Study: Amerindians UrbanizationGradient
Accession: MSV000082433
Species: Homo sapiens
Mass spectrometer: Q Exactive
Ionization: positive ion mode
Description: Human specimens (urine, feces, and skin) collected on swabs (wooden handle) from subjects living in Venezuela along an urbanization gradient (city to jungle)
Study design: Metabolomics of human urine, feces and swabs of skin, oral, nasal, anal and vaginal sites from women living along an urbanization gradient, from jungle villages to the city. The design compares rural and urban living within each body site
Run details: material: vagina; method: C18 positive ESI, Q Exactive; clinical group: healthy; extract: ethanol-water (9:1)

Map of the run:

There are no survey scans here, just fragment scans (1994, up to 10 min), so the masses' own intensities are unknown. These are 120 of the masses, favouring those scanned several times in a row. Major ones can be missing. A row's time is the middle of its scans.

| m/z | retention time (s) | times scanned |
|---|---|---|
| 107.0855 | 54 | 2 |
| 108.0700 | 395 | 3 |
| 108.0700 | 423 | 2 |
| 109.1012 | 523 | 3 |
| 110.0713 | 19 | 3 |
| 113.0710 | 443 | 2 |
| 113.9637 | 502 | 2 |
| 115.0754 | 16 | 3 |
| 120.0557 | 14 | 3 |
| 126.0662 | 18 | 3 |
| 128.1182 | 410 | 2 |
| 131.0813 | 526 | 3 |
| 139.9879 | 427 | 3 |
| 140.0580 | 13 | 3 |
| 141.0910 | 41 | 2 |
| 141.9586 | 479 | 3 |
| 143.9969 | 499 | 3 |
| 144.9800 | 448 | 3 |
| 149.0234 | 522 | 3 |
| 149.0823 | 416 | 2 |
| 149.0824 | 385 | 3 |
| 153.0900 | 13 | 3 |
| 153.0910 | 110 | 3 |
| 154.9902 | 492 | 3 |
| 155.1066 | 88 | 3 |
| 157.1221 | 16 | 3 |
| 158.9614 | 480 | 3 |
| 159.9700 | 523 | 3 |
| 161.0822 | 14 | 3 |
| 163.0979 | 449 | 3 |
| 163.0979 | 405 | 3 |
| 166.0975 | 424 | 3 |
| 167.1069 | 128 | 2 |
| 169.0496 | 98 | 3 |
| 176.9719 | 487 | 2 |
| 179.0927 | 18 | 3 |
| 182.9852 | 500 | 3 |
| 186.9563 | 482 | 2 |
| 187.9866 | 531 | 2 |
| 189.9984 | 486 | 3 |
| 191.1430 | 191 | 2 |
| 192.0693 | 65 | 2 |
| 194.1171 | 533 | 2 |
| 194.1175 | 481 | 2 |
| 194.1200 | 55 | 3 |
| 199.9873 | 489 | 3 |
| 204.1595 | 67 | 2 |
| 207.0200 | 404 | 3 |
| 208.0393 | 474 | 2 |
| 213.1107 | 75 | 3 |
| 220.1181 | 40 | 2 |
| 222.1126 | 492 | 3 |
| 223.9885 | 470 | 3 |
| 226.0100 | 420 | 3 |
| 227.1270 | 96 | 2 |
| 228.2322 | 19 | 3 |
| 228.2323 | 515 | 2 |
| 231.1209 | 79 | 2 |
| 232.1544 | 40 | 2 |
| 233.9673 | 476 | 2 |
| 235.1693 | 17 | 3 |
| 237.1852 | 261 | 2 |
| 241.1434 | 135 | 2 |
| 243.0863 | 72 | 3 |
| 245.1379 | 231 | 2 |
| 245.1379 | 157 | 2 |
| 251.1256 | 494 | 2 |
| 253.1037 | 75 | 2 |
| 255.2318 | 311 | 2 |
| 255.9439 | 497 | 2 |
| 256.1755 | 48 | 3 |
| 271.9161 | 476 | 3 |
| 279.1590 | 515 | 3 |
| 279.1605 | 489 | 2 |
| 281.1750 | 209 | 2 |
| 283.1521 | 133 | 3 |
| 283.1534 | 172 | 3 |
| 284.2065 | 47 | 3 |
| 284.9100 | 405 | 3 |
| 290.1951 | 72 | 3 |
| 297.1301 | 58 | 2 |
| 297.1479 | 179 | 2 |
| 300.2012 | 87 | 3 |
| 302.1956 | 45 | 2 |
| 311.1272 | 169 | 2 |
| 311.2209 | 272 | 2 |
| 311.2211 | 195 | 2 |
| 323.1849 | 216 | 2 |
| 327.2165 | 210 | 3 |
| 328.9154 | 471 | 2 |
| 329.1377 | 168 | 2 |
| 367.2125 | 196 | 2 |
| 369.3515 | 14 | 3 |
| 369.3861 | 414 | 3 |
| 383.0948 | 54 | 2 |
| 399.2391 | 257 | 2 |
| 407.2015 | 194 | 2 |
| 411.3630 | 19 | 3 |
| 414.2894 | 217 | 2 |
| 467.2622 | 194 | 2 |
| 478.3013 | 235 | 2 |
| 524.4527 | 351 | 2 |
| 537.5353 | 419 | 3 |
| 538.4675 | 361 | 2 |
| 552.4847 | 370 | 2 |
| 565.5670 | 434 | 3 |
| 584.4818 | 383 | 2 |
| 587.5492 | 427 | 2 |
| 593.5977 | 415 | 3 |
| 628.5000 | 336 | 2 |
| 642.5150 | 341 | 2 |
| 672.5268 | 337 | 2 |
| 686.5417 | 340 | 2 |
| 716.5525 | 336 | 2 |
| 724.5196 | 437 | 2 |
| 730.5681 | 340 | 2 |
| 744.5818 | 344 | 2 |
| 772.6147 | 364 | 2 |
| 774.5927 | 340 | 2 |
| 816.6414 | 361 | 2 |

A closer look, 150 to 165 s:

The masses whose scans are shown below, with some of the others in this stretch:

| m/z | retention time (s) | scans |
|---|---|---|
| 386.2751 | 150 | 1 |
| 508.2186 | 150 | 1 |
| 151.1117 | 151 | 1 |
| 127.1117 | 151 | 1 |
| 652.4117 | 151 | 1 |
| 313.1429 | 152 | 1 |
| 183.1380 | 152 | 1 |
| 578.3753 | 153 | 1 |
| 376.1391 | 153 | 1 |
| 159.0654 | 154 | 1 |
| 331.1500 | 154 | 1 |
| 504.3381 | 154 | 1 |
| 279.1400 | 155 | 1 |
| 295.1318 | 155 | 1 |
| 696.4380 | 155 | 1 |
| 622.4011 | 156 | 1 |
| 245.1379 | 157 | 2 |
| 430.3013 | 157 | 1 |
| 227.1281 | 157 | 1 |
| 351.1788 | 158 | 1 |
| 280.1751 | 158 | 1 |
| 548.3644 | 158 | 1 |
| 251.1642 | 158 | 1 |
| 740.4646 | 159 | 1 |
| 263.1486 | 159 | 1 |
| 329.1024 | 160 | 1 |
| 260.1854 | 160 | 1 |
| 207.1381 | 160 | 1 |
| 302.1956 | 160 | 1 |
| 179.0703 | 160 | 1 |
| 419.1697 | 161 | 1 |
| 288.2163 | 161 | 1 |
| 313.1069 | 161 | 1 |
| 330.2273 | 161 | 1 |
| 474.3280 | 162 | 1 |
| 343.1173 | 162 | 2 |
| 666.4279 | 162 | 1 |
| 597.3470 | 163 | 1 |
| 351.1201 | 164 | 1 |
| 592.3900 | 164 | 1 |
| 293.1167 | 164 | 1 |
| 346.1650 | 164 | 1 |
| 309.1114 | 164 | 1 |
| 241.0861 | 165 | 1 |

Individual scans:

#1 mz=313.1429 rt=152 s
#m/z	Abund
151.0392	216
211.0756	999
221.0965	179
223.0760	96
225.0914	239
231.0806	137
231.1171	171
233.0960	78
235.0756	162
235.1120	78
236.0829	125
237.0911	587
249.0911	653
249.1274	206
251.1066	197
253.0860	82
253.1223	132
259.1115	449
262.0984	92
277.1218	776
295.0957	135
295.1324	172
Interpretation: The ion is C19H21O4+.
Annotated peaks:
  m/z 295.1324 C19H19O3+ (H2O lost)
  m/z 277.1218 C19H17O2+ (2 H2O lost)
  m/z 259.1115 C19H15O+ (3 H2O lost)
  m/z 253.1223 C17H17O2+ (C2H4O2 lost)
  m/z 253.0860 C16H13O3+ (C3H8O lost)
  m/z 251.1066 C17H15O2+ (C2H6O2 lost)
  m/z 249.1274 C18H17O+ (CH2O2 + H2O lost)
  m/z 249.0911 C17H13O2+
  m/z 237.0911 C16H13O2+ (C3H8O2 lost)
  m/z 236.0829 C16H12O2+•
  m/z 235.1120 C17H15O+ (C2H6O3 lost)
  m/z 235.0756 C16H11O2+
  m/z 233.0960 C17H13O+
  m/z 231.1171 C18H15+
  m/z 231.0806 C17H11O+
  m/z 225.0914 C15H13O2+ (C4H8O2 lost)
  m/z 223.0760 C15H11O2+ (C4H10O2 lost)
  m/z 221.0965 C16H13O+ (C3H8O3 lost)
  m/z 211.0756 C14H11O2+
  m/z 151.0392 C8H7O3+

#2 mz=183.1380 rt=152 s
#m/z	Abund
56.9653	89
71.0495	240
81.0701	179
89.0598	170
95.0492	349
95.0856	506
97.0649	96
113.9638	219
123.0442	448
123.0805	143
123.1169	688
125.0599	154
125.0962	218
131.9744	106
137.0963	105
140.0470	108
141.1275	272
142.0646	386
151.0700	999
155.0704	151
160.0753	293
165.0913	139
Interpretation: Likely formula C11H18O2 ([M+H]+, ion C11H19O2+).
Annotated peaks:
  m/z 141.1275 C9H17O+ (C2H2O lost)
  m/z 137.0963 C9H13O+ (C2H6O lost)
  m/z 125.0962 C8H13O+ (C3H6O lost)
  m/z 125.0599 C7H9O2+ (C4H10 lost)
  m/z 123.1169 C9H15+ (C2H4O2 lost)
  m/z 97.0649 C6H9O+ (C5H10O lost)
  m/z 95.0856 C7H11+ (C4H8O2 lost)
  m/z 95.0492 C6H7O+ (C5H12O lost)
  m/z 81.0701 C6H9+
  m/z 71.0495 C4H7O+

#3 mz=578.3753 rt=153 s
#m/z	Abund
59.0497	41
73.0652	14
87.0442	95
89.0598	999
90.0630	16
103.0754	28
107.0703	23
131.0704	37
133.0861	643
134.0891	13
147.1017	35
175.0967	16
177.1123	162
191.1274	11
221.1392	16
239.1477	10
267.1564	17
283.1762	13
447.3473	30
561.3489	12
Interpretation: Likely formula C25H52O13 ([M+NH4]+, ion C25H56NO13+). Class: Organooxygen compounds.
Annotated peaks:
  m/z 177.1123 C8H17O4+
  m/z 133.0861 C6H13O3+
  m/z 89.0598 C4H9O2+
  m/z 87.0442 C4H7O2+
  m/z 59.0497 C3H7O+

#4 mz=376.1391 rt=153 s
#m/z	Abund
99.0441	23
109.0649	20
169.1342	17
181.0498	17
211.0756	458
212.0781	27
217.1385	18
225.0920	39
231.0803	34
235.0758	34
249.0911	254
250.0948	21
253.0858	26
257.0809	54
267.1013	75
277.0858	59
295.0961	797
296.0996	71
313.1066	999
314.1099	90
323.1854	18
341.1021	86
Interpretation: Likely formula C19H18O7 ([M+NH4]+, ion C19H22NO7+).
Annotated peaks:
  m/z 341.1021 C19H17O6+ (H2O + NH3 lost)
  m/z 313.1066 C18H17O5+ (CH5NO2 lost)
  m/z 295.0961 C18H15O4+
  m/z 277.0858 C18H13O3+
  m/z 267.1013 C17H15O3+
  m/z 257.0809 C15H13O4+
  m/z 249.0911 C17H13O2+
  m/z 211.0756 C14H11O2+

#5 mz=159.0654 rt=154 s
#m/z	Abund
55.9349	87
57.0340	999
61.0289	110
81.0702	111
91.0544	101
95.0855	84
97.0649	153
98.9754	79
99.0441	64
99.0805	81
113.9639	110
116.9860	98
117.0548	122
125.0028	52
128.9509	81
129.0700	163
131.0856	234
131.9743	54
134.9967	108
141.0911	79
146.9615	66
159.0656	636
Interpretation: Likely formula C7H10O4 ([M+H]+, ion C7H11O4+).
Annotated peaks:
  m/z 159.0656 C7H11O4+ (precursor)
  m/z 117.0548 C5H9O3+ (C2H2O lost)
  m/z 99.0441 C5H7O2+ (C2H4O2 lost)
  m/z 97.0649 C6H9O+ (CH2O3 lost)
  m/z 81.0702 C6H9+ (CH2O4 lost)
  m/z 61.0289 C2H5O2+ (C5H6O2 lost)
  m/z 57.0340 C3H5O+
Structure candidates, most likely first:
  Glyceryl diacetate, CC(=O)OCC(CO)OC(C)=O as [M+H-H2O]+ 0.10
  (3-acetyloxy-2-hydroxypropyl) acetate, CC(=O)OCC(O)COC(C)=O as [M+H-H2O]+ 0.07
  [(E)-3-acetyloxyprop-2-enyl] acetate, CC(=O)OC=CCOC(C)=O as [M+H]+ 0.03
  2-acetyloxyprop-1-enyl acetate, CC(=O)OC=C(C)OC(C)=O as [M+H]+ 0.03
  not listed 0.77

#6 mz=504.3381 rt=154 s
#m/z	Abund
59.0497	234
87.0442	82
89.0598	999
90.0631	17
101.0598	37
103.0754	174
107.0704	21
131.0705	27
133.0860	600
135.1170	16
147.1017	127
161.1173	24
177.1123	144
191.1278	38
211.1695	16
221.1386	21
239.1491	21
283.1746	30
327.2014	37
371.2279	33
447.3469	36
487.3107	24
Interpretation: Likely formula C22H46O11 ([M+NH4]+, ion C22H50NO11+).
Annotated peaks:
  m/z 177.1123 C8H17O4+
  m/z 147.1017 C7H15O3+
  m/z 133.0860 C6H13O3+
  m/z 103.0754 C5H11O2+
  m/z 89.0598 C4H9O2+
  m/z 87.0442 C4H7O2+
  m/z 59.0497 C3H7O+
Structure candidates for C22H46O11 [M+NH4]+, most likely first:
  CC(O)COC(C)COCCOCCOCCOCCOCCOCCOCCOCCO (in silico) 0.08
  COCCOCCOCCOCCOCCOCCOCCOCCOCCOCCOC 0.08
  COCCOCCOCCOCCOCCOCCOCCOCCOCCOCCCO 0.03
  not listed 0.81

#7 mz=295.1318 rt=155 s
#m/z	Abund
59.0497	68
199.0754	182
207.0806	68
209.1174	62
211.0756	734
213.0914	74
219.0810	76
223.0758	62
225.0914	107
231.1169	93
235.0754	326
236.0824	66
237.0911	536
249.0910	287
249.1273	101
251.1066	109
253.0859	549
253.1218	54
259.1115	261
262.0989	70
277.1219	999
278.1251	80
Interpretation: Likely formula C19H18O3 ([M+H]+, ion C19H19O3+).
Annotated peaks:
  m/z 277.1219 C19H17O2+ (H2O lost)
  m/z 259.1115 C19H15O+ (2 H2O lost)
  m/z 253.1218 C17H17O2+ (C2H2O lost)
  m/z 253.0859 C16H13O3+ (C3H6 lost)
  m/z 251.1066 C17H15O2+ (C2H4O lost)
  m/z 249.1273 C18H17O+ (CH2O2 lost)
  m/z 249.0910 C17H13O2+ (C2H6O lost)
  m/z 237.0911 C16H13O2+ (C3H6O lost)
  m/z 235.0754 C16H11O2+ (C3H8O lost)
  m/z 231.1169 C18H15+ (CH2O2 + H2O lost)
  m/z 225.0914 C15H13O2+ (C4H6O lost)
  m/z 223.0758 C15H11O2+ (C4H8O lost)
  m/z 219.0810 C16H11O+ (C3H8O2 lost)
  m/z 213.0914 C14H13O2+ (C5H6O lost)
  m/z 211.0756 C14H11O2+ (C5H8O lost)
  m/z 207.0806 C15H11O+ (C4H8O2 lost)
  m/z 199.0754 C13H11O2+ (C6H8O lost)
  m/z 59.0497 C3H7O+
Structure candidates for C19H18O3 [M+H]+, most likely first:
  O=C1C=CCCc2ccc(O)c(c2)-c2cc(ccc2O)CC1 0.14
  O=C1C=CCCCc2ccc(O)c(c2)-c2cc(ccc2O)C1 0.07
  O=C1C=CCc2ccc(O)c(c2)-c2cc(ccc2O)CCC1 0.04
  not listed 0.75

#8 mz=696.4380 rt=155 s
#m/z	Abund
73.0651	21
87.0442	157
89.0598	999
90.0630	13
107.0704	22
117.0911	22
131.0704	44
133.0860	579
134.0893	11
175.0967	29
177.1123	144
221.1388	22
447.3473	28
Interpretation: [M+NH4]+ of C30H62O16, probably HO-PEG15-OH, OCCOCCOCCOCCOCCOCCOCCOCCOCCOCCOCCOCCOCCOCCOCCO.
Annotated peaks:
  m/z 177.1123 C8H17O4+ from *CCOCCOCCOCCO
  m/z 133.0860 C6H13O3+ from *CCOCCOCCO
  m/z 131.0704 C6H11O3+
  m/z 89.0598 C4H9O2+ from *CCOCCO
  m/z 87.0442 C4H7O2+
Structure candidates for C30H62O16 [M+NH4]+, most likely first:
  HO-PEG15-OH, OCCOCCOCCOCCOCCOCCOCCOCCOCCOCCOCCOCCOCCOCCOCCO 0.89
  not listed 0.11

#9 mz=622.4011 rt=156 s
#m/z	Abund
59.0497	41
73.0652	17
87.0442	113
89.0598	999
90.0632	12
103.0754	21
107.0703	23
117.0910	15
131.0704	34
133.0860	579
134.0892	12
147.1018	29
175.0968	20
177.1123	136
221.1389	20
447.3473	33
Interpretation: Likely formula C27H56O14 ([M+NH4]+, ion C27H60NO14+). Class: Organooxygen compounds.
Annotated peaks:
  m/z 177.1123 C8H17O4+
  m/z 133.0860 C6H13O3+
  m/z 89.0598 C4H9O2+
  m/z 87.0442 C4H7O2+
  m/z 59.0497 C3H7O+

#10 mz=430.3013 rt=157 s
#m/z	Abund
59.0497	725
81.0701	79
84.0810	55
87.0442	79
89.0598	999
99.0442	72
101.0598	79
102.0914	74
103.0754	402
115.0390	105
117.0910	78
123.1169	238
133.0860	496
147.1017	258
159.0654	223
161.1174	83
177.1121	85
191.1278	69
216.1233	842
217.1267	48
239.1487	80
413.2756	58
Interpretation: Ion formula probably C19H44NO9+. Class: Organooxygen compounds.
Annotated peaks:
  m/z 413.2756 C19H41O9+ (NH3 lost)
  m/z 239.1487 C10H23O6+
  m/z 216.1233 C10H18NO4+
  m/z 191.1278 C9H19O4+
  m/z 177.1121 C8H17O4+
  m/z 161.1174 C8H17O3+
  m/z 159.0654 C7H11O4+
  m/z 147.1017 C7H15O3+
  m/z 133.0860 C6H13O3+
  m/z 123.1169 C9H15+
  m/z 117.0910 C6H13O2+
  m/z 115.0390 C5H7O3+
  m/z 103.0754 C5H11O2+
  m/z 101.0598 C5H9O2+
  m/z 99.0442 C5H7O2+
  m/z 89.0598 C4H9O2+
  m/z 87.0442 C4H7O2+
  m/z 81.0701 C6H9+
  m/z 59.0497 C3H7O+

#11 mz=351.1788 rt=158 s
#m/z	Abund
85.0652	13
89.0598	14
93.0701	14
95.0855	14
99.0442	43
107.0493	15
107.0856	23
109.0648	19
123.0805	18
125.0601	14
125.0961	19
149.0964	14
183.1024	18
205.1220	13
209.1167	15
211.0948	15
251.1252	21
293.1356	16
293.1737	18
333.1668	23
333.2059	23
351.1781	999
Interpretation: Likely formula C17H28O6 ([M+Na]+, ion C17H28NaO6+).
Annotated peaks:
  m/z 351.1781 C17H28NaO6+ (precursor)
  m/z 333.1668 C17H26NaO5+ (H2O lost)
  m/z 293.1356 C14H22NaO5+ (C3H6O lost)
  m/z 251.1252 C12H20NaO4+
  m/z 211.0948 C9H16NaO4+
  m/z 209.1167 C12H17O3+
  m/z 205.1220 C13H17O2+
  m/z 183.1024 C10H15O3+
  m/z 149.0964 C10H13O+
  m/z 125.0961 C8H13O+
  m/z 125.0601 C7H9O2+
  m/z 109.0648 C7H9O+
  m/z 107.0856 C8H11+
  m/z 107.0493 C7H7O+
  m/z 99.0442 C5H7O2+
  m/z 95.0855 C7H11+
  m/z 93.0701 C7H9+
  m/z 89.0598 C4H9O2+
  m/z 85.0652 C5H9O+

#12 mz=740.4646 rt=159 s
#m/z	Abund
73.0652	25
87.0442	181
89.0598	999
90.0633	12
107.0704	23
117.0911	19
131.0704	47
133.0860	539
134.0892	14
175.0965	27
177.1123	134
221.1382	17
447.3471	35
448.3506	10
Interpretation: [M+NH4]+ of C32H66O17, probably HO-PEG16-OH, OCCOCCOCCOCCOCCOCCOCCOCCOCCOCCOCCOCCOCCOCCOCCOCCO.
Annotated peaks:
  m/z 177.1123 C8H17O4+ from *CCOCCOCCOCCO
  m/z 133.0860 C6H13O3+ from *CCOCCOCCO
  m/z 131.0704 C6H11O3+
  m/z 89.0598 C4H9O2+ from *CCOCCO
  m/z 87.0442 C4H7O2+
Structure candidates for C32H66O17 [M+NH4]+, most likely first:
  HO-PEG16-OH, OCCOCCOCCOCCOCCOCCOCCOCCOCCOCCOCCOCCOCCOCCOCCOCCO 0.84
  not listed 0.16

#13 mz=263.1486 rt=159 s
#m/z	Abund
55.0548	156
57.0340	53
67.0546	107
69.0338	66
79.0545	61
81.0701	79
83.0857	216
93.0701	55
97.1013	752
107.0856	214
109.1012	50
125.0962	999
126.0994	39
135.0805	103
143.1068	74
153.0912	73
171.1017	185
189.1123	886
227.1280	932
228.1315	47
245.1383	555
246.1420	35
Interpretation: Likely the lipid MG 9:1;O2 (C12H22O6, [M+H]+).
Annotated peaks:
  m/z 245.1383 C12H21O5+ (H2O lost)
  m/z 227.1280 C12H19O4+ (2 H2O lost)
  m/z 189.1123 C9H17O4+ (C3H6O2 lost)
  m/z 171.1017 C9H15O3+ (C3H8O3 lost)
  m/z 153.0912 C9H13O2+
  m/z 143.1068 C8H15O2+
  m/z 135.0805 C9H11O+
  m/z 125.0962 C8H13O+
  m/z 109.1012 C8H13+
  m/z 107.0856 C8H11+
  m/z 97.1013 C7H13+
  m/z 93.0701 C7H9+
  m/z 83.0857 C6H11+
  m/z 81.0701 C6H9+
  m/z 79.0545 C6H7+
  m/z 69.0338 C4H5O+
  m/z 67.0546 C5H7+
  m/z 57.0340 C3H5O+
  m/z 55.0548 C4H7+

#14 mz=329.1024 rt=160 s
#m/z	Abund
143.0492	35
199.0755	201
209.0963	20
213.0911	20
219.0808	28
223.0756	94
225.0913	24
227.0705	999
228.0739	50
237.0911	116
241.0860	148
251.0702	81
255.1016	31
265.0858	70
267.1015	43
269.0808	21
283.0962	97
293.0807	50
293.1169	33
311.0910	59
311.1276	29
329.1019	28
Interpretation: The ion is C18H17O6+.
Annotated peaks:
  m/z 329.1019 C18H17O6+ (precursor)
  m/z 311.0910 C18H15O5+ (H2O lost)
  m/z 293.0807 C18H13O4+ (2 H2O lost)
  m/z 283.0962 C17H15O4+ (CH2O2 lost)
  m/z 267.1015 C17H15O3+ (CH2O3 lost)
  m/z 265.0858 C17H13O3+ (CH2O2 + H2O lost)
  m/z 251.0702 C16H11O3+ (C2H6O3 lost)
  m/z 241.0860 C15H13O3+ (C3H4O3 lost)
  m/z 237.0911 C16H13O2+ (C2H4O4 lost)
  m/z 227.0705 C14H11O3+
  m/z 223.0756 C15H11O2+
  m/z 199.0755 C13H11O2+

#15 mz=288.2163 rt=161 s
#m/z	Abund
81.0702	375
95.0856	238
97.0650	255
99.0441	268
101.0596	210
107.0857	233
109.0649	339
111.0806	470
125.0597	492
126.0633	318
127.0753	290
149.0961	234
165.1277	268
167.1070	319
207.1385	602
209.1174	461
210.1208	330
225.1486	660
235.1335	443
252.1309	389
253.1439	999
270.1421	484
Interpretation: Ion formula probably C15H30NO4+. This scan alone may not settle the call.
Annotated peaks:
  m/z 225.1486 C13H21O3+
  m/z 207.1385 C13H19O2+
  m/z 149.0961 C10H13O+
  m/z 127.0753 C7H11O2+
  m/z 125.0597 C7H9O2+
  m/z 111.0806 C7H11O+
  m/z 109.0649 C7H9O+
  m/z 107.0857 C8H11+
  m/z 101.0596 C5H9O2+
  m/z 99.0441 C5H7O2+
  m/z 97.0650 C6H9O+
  m/z 95.0856 C7H11+
  m/z 81.0702 C6H9+

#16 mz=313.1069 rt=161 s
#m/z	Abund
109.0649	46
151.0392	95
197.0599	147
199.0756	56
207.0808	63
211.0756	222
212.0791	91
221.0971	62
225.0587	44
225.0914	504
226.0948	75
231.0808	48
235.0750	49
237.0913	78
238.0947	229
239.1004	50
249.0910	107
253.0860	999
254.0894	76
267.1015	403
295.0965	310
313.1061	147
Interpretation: Likely formula C18H16O5 ([M+H]+, ion C18H17O5+).
Annotated peaks:
  m/z 313.1061 C18H17O5+ (precursor)
  m/z 295.0965 C18H15O4+ (H2O lost)
  m/z 267.1015 C17H15O3+ (CH2O2 lost)
  m/z 253.0860 C16H13O3+ (C2H4O2 lost)
  m/z 249.0910 C17H13O2+ (CH2O2 + H2O lost)
  m/z 237.0913 C16H13O2+ (C2H4O3 lost)
  m/z 235.0750 C16H11O2+ (C2H6O3 lost)
  m/z 231.0808 C17H11O+
  m/z 225.0914 C15H13O2+ (C3H4O3 lost)
  m/z 221.0971 C16H13O+ (C2H4O4 lost)
  m/z 211.0756 C14H11O2+
  m/z 207.0808 C15H11O+
  m/z 199.0756 C13H11O2+
  m/z 197.0599 C13H9O2+
  m/z 151.0392 C8H7O3+
  m/z 109.0649 C7H9O+

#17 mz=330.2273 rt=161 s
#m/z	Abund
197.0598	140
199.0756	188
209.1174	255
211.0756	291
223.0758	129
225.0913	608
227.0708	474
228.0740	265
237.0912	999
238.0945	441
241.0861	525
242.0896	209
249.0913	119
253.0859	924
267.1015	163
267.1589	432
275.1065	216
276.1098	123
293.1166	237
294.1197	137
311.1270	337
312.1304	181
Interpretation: Ion formula probably C17H32NO5+. Some main peaks are unassigned, so the spectrum may be mixed.

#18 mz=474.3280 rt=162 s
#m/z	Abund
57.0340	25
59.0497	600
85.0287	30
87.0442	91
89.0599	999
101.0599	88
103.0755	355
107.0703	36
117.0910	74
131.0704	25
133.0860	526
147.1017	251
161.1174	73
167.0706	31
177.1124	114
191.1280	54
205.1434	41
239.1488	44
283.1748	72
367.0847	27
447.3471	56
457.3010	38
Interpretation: Likely formula C21H44O10 ([M+NH4]+, ion C21H48NO10+).
Annotated peaks:
  m/z 283.1748 C12H27O7+
  m/z 239.1488 C10H23O6+
  m/z 205.1434 C10H21O4+
  m/z 191.1280 C9H19O4+
  m/z 177.1124 C8H17O4+
  m/z 161.1174 C8H17O3+
  m/z 147.1017 C7H15O3+
  m/z 133.0860 C6H13O3+
  m/z 117.0910 C6H13O2+
  m/z 103.0755 C5H11O2+
  m/z 101.0599 C5H9O2+
  m/z 89.0599 C4H9O2+
  m/z 87.0442 C4H7O2+
  m/z 59.0497 C3H7O+
Structure candidates for C21H44O10 [M+NH4]+, most likely first:
  CCOCCOCCOCCOCCOCCOCCOCCOCCOCCOC 0.12
  not listed 0.88

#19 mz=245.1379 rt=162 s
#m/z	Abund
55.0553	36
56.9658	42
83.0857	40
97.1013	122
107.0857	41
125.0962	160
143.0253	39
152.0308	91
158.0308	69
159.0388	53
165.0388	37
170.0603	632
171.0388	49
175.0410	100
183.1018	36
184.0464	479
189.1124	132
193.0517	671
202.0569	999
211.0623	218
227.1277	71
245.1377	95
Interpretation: Appears at about the same time as scan 13, and together they fit one molecule, C12H22O6, as [M+H]+ there and [M+H-H2O]+ here. The ion is then C12H21O5+.

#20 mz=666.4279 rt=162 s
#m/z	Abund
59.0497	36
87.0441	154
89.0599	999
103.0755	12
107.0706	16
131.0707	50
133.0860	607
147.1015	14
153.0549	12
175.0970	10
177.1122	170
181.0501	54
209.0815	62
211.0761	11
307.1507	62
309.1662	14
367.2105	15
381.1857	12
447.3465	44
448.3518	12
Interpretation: Likely formula C29H60O15 ([M+NH4]+, ion C29H64NO15+).
Annotated peaks:
  m/z 209.0815 C11H13O4+
  m/z 181.0501 C9H9O4+
  m/z 177.1122 C8H17O4+
  m/z 133.0860 C6H13O3+
  m/z 131.0707 C6H11O3+
  m/z 89.0599 C4H9O2+
  m/z 87.0441 C4H7O2+
Structure candidates for C29H60O15 [M+NH4]+, most likely first:
  COCCOCCOCCOCCOCCOCCOCCOCCOCCOCCOCCOCCOCCOCCO 0.16
  OCCOCCOCCOCCOCCOCCOCCCOCCOCCOCCOCCOCCOCCOCCO (in silico) 0.06
  not listed 0.78

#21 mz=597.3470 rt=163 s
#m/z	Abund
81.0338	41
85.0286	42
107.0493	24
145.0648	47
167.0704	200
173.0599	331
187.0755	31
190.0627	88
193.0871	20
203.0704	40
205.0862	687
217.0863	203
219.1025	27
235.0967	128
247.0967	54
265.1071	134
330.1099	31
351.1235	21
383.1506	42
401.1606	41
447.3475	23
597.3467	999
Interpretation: Likely formula C26H54O13 ([M+Na]+, ion C26H54NaO13+). This ion alone may not settle the call.
Annotated peaks:
  m/z 597.3467 C26H54NaO13+ (precursor)
  m/z 383.1506 C13H28NaO11+
  m/z 265.1071 C14H17O5+
  m/z 247.0967 C14H15O4+
  m/z 235.0967 C13H15O4+
  m/z 217.0863 C13H13O3+
  m/z 205.0862 C12H13O3+
  m/z 203.0704 C12H11O3+
  m/z 190.0627 C11H10O3+•
  m/z 187.0755 C12H11O2+
  m/z 173.0599 C11H9O2+
  m/z 167.0704 C9H11O3+
  m/z 145.0648 C10H9O+
  m/z 85.0286 C4H5O2+
  m/z 81.0338 C5H5O+

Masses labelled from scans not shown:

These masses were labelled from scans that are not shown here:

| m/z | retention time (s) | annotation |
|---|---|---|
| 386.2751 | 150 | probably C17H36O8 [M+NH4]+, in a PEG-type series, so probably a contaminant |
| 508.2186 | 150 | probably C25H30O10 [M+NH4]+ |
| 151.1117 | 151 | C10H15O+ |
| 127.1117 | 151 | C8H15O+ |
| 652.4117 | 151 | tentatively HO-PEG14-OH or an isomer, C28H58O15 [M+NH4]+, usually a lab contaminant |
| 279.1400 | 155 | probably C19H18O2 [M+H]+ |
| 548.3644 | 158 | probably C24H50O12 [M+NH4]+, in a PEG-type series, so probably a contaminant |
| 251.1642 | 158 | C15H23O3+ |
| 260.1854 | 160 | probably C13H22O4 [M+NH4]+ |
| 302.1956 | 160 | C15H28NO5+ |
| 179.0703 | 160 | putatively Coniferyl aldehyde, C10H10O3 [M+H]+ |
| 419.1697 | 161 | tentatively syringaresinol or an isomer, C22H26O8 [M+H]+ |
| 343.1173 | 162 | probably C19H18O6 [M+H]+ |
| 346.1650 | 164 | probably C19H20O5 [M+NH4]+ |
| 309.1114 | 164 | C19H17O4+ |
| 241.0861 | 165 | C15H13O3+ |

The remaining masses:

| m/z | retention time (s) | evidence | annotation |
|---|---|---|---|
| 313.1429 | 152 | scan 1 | C19H21O4+ |
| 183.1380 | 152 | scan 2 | probably C11H18O2 [M+H]+ |
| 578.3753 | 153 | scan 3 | probably C25H52O13 [M+NH4]+, in a PEG-type series, so probably a contaminant |
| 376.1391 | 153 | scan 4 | probably C19H18O7 [M+NH4]+ |
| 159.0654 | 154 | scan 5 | probably C7H10O4 [M+H]+ |
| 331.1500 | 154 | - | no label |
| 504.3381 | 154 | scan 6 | probably C22H46O11 [M+NH4]+, in a PEG-type series, so probably a contaminant |
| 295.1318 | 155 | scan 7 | probably C19H18O3 [M+H]+ |
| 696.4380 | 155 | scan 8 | likely HO-PEG15-OH, C30H62O16 [M+NH4]+, usually a lab contaminant |
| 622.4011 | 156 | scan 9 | probably C27H56O14 [M+NH4]+, in a PEG-type series, so probably a contaminant |
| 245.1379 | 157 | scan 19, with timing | probably [M+H-H2O]+ of the molecule that gives 263.1486 (likely MG 9:1;O2) |
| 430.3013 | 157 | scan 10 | tentatively C19H44NO9+, in a PEG-type series, so probably a contaminant |
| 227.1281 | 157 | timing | probably [M+H-2H2O]+ of the molecule that gives 263.1486 (likely MG 9:1;O2) |
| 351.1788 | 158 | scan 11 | probably C17H28O6 [M+Na]+ |
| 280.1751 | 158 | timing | probably [M+NH4]+ of the molecule that gives 263.1486 (likely MG 9:1;O2) |
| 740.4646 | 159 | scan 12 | likely HO-PEG16-OH, C32H66O17 [M+NH4]+, usually a lab contaminant |
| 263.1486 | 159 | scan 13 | likely MG 9:1;O2, C12H22O6 [M+H]+ |
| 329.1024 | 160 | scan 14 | C18H17O6+ |
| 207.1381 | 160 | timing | probably [M+H-2H2O]+ of the molecule that gives 260.1854 (C13H22O4) |
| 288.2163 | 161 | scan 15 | tentatively C15H30NO4+ |
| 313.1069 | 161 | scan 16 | probably C18H16O5 [M+H]+ |
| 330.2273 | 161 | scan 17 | tentatively C17H32NO5+ (the spectrum may be mixed) |
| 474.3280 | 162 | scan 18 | probably C21H44O10 [M+NH4]+, in a PEG-type series, so probably a contaminant |
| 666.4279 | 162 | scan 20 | probably C29H60O15 [M+NH4]+, in a PEG-type series, so probably a contaminant |
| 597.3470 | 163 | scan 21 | probably C26H54O13 [M+Na]+ |
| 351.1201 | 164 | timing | probably [M+Na]+ of the molecule that gives 346.1650 (C19H20O5) |
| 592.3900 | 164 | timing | probably [M+NH4]+ of the molecule that gives 597.3470 (C26H54O13) |
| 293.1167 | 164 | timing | probably [M+H-2H2O]+ of the molecule that gives 346.1650 (C19H20O5) |

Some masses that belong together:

- At 159 s, 4 masses probably come from one molecule, likely MG 9:1;O2 (C12H22O6): 263.1486 [M+H]+, 280.1751 [M+NH4]+, 245.1379 [M+H-H2O]+ and 227.1281 [M+H-2H2O]+.
- At 160 s, 2 masses probably come from one molecule, C13H22O4: 260.1854 [M+NH4]+ and 207.1381 [M+H-2H2O]+.
- At 163 s, 2 masses probably come from one molecule, C26H54O13: 597.3470 [M+Na]+ and 592.3900 [M+NH4]+.
- At 164 s, 3 masses probably come from one molecule, C19H20O5: 346.1650 [M+NH4]+, 351.1201 [M+Na]+ and 293.1167 [M+H-2H2O]+.